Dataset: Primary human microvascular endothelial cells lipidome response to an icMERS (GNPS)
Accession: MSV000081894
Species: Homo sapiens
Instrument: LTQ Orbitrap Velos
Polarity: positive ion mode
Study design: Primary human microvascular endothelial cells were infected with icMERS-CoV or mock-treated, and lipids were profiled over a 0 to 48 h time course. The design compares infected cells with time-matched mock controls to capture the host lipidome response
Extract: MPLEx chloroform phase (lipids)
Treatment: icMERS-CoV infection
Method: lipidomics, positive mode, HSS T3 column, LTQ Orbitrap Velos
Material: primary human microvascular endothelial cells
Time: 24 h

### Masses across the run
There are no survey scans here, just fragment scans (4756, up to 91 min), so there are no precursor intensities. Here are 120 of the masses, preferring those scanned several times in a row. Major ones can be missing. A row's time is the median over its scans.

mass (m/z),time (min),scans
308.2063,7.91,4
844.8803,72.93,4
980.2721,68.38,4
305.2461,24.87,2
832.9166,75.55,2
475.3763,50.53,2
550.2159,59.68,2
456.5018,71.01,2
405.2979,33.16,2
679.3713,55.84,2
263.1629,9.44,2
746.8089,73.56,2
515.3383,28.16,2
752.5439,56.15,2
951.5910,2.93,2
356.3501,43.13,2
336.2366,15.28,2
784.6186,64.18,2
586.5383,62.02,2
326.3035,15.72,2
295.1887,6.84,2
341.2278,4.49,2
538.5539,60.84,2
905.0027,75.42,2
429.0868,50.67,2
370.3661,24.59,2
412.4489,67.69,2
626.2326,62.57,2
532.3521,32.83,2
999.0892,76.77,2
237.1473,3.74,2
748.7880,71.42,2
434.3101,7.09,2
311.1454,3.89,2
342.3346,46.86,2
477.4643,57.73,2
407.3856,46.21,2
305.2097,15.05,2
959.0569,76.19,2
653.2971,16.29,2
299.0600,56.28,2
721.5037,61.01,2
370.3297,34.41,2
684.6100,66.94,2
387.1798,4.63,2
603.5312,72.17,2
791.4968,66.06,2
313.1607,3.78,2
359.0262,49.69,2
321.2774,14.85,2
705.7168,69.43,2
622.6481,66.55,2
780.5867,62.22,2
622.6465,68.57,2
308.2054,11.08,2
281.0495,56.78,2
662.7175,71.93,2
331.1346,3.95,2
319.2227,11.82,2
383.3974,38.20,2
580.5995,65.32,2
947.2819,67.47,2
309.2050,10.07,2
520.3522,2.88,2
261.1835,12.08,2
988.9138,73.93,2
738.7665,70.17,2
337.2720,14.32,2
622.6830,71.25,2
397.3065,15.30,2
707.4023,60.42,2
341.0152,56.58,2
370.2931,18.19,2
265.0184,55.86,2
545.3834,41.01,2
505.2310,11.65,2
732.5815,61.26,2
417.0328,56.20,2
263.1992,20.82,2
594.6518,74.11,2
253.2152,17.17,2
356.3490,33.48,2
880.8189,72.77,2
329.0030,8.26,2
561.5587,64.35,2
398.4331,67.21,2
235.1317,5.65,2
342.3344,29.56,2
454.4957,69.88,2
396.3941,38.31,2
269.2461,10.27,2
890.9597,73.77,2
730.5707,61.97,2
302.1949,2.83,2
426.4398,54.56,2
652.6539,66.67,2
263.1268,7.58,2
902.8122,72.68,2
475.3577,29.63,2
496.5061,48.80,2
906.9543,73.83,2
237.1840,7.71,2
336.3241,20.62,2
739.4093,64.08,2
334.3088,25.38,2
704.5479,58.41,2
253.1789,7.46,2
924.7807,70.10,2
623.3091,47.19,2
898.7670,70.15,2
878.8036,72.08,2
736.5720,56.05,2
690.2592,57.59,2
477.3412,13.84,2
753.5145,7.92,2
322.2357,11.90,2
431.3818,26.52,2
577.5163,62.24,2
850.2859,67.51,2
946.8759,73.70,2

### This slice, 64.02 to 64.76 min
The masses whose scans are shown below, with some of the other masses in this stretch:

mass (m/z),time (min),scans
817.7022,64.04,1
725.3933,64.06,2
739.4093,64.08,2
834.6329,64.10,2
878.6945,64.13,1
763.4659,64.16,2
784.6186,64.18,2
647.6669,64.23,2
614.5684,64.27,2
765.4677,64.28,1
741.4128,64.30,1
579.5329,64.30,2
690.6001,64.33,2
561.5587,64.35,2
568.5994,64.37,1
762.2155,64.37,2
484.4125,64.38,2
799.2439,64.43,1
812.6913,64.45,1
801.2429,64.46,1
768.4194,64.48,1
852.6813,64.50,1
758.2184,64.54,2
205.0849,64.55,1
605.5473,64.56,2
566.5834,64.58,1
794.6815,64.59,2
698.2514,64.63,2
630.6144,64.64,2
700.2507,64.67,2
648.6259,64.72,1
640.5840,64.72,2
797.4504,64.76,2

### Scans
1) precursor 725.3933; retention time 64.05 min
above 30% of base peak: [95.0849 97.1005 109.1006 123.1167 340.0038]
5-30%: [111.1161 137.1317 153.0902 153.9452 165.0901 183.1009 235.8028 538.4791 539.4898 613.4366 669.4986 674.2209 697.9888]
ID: Small ions: 137.1317 C10H17+, 123.1167 C9H15+, 111.1161 C8H15+, 109.1006 C8H13+, 97.1005 C7H13+, 95.0849 C7H11+. No confident formula. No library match.

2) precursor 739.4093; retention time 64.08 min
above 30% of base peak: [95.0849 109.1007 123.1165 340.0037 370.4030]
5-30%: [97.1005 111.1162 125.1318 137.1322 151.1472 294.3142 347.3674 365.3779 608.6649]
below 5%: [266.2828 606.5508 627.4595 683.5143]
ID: Small ions: 151.1472 C11H19+, 137.1322 C10H17+, 125.1318 C9H17+, 123.1165 C9H15+, 111.1162 C8H15+, 109.1007 C8H13+, 97.1005 C7H13+, 95.0849 C7H11+. Ranked ion formulas (unconfirmed): C36H59N4O12+, score 0.12. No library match.

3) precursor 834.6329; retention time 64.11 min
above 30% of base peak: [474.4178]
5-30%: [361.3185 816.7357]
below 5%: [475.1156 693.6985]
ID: The ion is C49H89NO7P+. Likely class: Glycerophospholipids. This scan alone may not settle the call.

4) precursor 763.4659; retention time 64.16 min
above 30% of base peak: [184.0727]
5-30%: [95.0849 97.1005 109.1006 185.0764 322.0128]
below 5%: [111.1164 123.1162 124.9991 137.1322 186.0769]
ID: Small ions: 109.1006 C8H13+, 97.1005 C7H13+, 95.0849 C7H11+. No confident formula. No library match.

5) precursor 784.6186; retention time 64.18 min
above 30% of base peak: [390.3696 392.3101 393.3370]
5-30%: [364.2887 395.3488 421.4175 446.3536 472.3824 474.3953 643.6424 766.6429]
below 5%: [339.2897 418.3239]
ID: Tentative composition C45H87NO7P+.

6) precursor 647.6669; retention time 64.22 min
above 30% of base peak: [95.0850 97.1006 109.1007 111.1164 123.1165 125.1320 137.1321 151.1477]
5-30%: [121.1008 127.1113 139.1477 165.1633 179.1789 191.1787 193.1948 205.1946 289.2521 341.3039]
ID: Ranked ion formulas (unconfirmed): C44H87O2+, score 0.89. Top candidate: [M+H]+ of C44H86O2. Under C44H87O2+: assigned ions: 205.1946 C15H25+, 193.1948 C14H25+, 191.1787 C14H23+, 179.1789 C13H23+, 165.1633 C12H21+, 151.1477 C11H19+, 139.1477 C10H19+, 137.1321 C10H17+, 127.1113 C8H15O+, 125.1320 C9H17+, 123.1165 C9H15+, 121.1008 C9H13+, 111.1164 C8H15+, 109.1007 C8H13+, 97.1006 C7H13+, 95.0850 C7H11+. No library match.

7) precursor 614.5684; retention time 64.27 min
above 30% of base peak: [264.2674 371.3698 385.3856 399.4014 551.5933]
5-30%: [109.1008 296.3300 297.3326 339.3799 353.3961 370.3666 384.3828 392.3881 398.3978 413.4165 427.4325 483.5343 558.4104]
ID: Tentative composition C37H76NO5+. This scan alone may not settle the call.

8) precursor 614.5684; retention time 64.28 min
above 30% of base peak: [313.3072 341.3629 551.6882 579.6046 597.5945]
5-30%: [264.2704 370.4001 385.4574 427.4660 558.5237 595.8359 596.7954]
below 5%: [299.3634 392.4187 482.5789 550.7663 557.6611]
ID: Tentative composition C37H76NO5+. This scan alone may not settle the call.

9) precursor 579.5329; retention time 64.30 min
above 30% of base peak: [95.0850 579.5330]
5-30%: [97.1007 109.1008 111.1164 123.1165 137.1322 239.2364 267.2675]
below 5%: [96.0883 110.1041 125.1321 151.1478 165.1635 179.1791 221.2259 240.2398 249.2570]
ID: Tentative composition C37H71O4+.
Peak formulas, by exact mass:
- 95.0850: C7H11+
- 97.1007: C7H13+
- 109.1008: C8H13+
- 111.1164: C8H15+
- 123.1165: C9H15+
- 125.1321: C9H17+
- 137.1322: C10H17+
- 151.1478: C11H19+
- 165.1635: C12H21+
- 221.2259: C16H29+
- 239.2364: C16H31O+
- 249.2570: C18H33+
- 267.2675: C18H35O+
- 579.5330: precursor

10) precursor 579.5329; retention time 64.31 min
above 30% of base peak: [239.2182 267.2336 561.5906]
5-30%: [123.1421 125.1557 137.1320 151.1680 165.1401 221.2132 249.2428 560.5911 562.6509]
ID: The ion is C37H71O4+. This scan alone may not settle the call.

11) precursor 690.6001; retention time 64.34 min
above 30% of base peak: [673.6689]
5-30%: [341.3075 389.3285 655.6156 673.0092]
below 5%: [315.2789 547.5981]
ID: Likely inorganic or metal-containing ion.

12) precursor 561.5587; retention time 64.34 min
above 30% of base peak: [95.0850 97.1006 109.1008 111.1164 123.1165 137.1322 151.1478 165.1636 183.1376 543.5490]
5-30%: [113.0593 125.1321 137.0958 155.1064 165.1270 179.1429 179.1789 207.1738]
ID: Tentative composition C38H73O2+.
Peak formulas, by exact mass:
- 95.0850: C7H11+
- 97.1006: C7H13+
- 109.1008: C8H13+
- 111.1164: C8H15+
- 113.0593: C6H9O2+
- 123.1165: C9H15+
- 125.1321: C9H17+
- 137.0958: C9H13O+
- 137.1322: C10H17+
- 151.1478: C11H19+
- 155.1064: C9H15O2+
- 165.1270: C11H17O+
- 165.1636: C12H21+
- 179.1429: C12H19O+
- 179.1789: C13H23+
- 183.1376: C11H19O2+
- 207.1738: C14H23O+
- 543.5490: C38H71O+ (H2O lost)

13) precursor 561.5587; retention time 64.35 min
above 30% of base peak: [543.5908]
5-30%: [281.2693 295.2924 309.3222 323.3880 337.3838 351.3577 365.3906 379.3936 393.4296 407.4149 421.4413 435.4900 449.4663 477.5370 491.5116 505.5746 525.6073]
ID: Tentative composition C38H73O2+. This scan alone may not settle the call. Much of the strong signal is not assigned to this ion.

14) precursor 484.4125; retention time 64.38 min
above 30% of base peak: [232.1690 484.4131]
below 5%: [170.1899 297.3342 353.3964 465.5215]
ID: C32H54NO2+ fits the precursor's mass; [M+H]+ of C32H53NO2. Structure not assigned.
Peak formulas, by exact mass:
- 232.1690: C15H22NO+
- 484.4131: precursor

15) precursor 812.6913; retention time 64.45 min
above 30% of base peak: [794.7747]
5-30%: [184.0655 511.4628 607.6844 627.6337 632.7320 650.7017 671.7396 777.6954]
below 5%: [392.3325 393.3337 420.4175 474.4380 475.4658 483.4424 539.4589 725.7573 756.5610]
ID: Tentative composition C48H94NO8+. This scan alone may not settle the call. Much of the strong signal is not assigned to this ion.

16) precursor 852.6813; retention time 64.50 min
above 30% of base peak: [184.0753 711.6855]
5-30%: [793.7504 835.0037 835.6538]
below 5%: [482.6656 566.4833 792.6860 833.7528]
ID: Likely the lipid PC O-42:4 (C50H94NO7P, [M+H]+).
Peak formulas, by exact mass:
- 184.0753: C12H10NO+
- 835.6538: C50H92O7P+ (NH3 lost)

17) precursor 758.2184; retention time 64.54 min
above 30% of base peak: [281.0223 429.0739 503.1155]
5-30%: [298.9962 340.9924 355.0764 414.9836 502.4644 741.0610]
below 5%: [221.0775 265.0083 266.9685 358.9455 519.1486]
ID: Likely siloxane background ion. This scan alone may not settle the call.

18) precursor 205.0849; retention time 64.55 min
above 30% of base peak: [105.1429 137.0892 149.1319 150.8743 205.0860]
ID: Tentative composition C12H13O3+.

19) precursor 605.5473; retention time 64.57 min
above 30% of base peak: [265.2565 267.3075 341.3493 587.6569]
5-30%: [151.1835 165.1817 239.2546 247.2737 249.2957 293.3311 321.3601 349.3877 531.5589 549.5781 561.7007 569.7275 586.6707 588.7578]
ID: Tentative composition C39H73O4+.

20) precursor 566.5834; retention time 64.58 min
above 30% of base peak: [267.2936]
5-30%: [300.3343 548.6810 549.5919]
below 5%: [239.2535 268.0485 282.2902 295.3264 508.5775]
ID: Tentative composition C37H76NO2+. This scan alone may not settle the call.

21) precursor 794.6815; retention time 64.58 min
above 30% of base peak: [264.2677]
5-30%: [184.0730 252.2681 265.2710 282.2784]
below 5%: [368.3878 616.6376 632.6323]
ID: C48H92NO7+; most likely C48H93NO8 as [M+H-H2O]+. No structure assigned. Likely class: Sphingolipids.
Peak formulas, by exact mass:
- 252.2681: C17H34N+
- 264.2677: C18H34N+
- 282.2784: C18H36NO+
- 616.6376: C42H82NO+

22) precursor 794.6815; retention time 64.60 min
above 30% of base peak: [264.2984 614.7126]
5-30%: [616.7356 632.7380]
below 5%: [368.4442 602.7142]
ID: The ion is C48H92NO7+. This scan alone may not settle the call. Much of the strong signal is not assigned to this ion.

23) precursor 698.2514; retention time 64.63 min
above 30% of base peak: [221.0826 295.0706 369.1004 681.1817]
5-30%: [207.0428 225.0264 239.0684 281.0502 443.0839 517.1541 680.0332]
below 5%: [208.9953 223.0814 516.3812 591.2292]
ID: Likely siloxane background ion. This scan alone may not settle the call.

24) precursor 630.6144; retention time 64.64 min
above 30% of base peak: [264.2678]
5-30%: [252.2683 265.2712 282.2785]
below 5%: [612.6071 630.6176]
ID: Cer 18:1;O2/24:1, C42H81NO3, [M+H-H2O]+; ceramide by its class-specific fragments. Double-bond positions are not determined.
Peak formulas, by exact mass:
- 252.2683: C17H34N+
- 264.2678: C18H34N+
- 282.2785: C18H36NO+
- 630.6176: precursor

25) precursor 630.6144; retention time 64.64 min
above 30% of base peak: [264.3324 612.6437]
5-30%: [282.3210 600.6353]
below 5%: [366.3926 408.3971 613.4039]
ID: The ion is C42H80NO2+. This scan alone may not settle the call. Much of the strong signal is not assigned to this ion.

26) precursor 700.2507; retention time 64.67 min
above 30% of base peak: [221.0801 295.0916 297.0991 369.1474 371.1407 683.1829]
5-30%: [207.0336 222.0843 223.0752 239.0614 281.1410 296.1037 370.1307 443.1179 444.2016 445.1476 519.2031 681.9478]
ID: Likely siloxane background ion. This scan alone may not settle the call.

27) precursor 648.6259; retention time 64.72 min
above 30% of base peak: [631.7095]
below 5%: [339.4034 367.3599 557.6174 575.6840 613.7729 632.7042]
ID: The ion is C42H82NO3+. This scan alone may not settle the call. Much of the strong signal is not assigned to this ion.

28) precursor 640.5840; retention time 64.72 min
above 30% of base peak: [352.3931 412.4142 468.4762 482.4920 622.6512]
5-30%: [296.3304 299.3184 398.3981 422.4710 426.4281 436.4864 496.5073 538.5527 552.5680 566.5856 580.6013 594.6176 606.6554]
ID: The ion is C39H78NO5+. Likely class: Glycerolipids.
Peak formulas, by exact mass:
- 296.3304: C20H42N+
- 352.3931: C24H50N+
- 398.3981: C25H52NO2+
- 412.4142: C26H54NO2+
- 422.4710: C29H60N+
- 426.4281: C27H56NO2+
- 436.4864: C30H62N+
- 468.4762: C30H62NO2+
- 482.4920: C31H64NO2+
- 496.5073: C32H66NO2+
- 538.5527: C35H72NO2+
- 552.5680: C36H74NO2+ (C3H4O3 lost)
- 566.5856: C37H76NO2+ (C2H2O3 lost)

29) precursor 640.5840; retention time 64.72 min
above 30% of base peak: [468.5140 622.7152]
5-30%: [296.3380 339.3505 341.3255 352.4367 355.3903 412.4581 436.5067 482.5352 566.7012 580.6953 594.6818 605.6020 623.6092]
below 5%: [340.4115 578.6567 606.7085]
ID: Tentative composition C39H78NO5+. Much of the strong signal is not assigned to this ion.

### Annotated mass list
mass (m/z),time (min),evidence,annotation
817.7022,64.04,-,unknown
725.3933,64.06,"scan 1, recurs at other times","unknown (perhaps background, or a peak's tail)"
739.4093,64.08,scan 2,unknown
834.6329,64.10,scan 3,probably C49H89NO7P+
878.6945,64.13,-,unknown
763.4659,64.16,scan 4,unknown
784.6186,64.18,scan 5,tentatively C45H87NO7P+
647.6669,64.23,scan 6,unknown
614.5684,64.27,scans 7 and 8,tentatively C37H76NO5+
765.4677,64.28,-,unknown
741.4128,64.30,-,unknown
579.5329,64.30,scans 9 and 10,tentatively C37H71O4+
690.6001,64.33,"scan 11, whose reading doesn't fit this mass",unknown
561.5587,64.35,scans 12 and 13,tentatively C38H73O2+
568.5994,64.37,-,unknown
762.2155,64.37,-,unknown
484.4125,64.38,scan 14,probably C32H53NO2 [M+H]+
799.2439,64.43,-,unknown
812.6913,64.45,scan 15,tentatively C48H94NO8+ (the spectrum may be mixed)
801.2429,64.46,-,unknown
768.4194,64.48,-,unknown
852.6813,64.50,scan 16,"likely PC O-42:4, C50H94NO7P [M+H]+"
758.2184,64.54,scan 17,probably a siloxane background ion
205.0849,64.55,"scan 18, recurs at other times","tentatively C12H13O3+ (perhaps background, or a peak's tail)"
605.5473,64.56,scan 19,tentatively C39H73O4+
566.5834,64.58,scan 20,tentatively C37H76NO2+
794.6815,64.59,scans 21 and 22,probably C48H93NO8 [M+H-H2O]+
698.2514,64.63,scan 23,probably a siloxane background ion
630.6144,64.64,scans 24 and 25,"Cer 18:1;O2/24:1, C42H81NO3 [M+H-H2O]+"
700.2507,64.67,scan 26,probably a siloxane background ion
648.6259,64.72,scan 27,probably C42H82NO3+ (the spectrum may be mixed)
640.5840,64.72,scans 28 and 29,C39H78NO5+
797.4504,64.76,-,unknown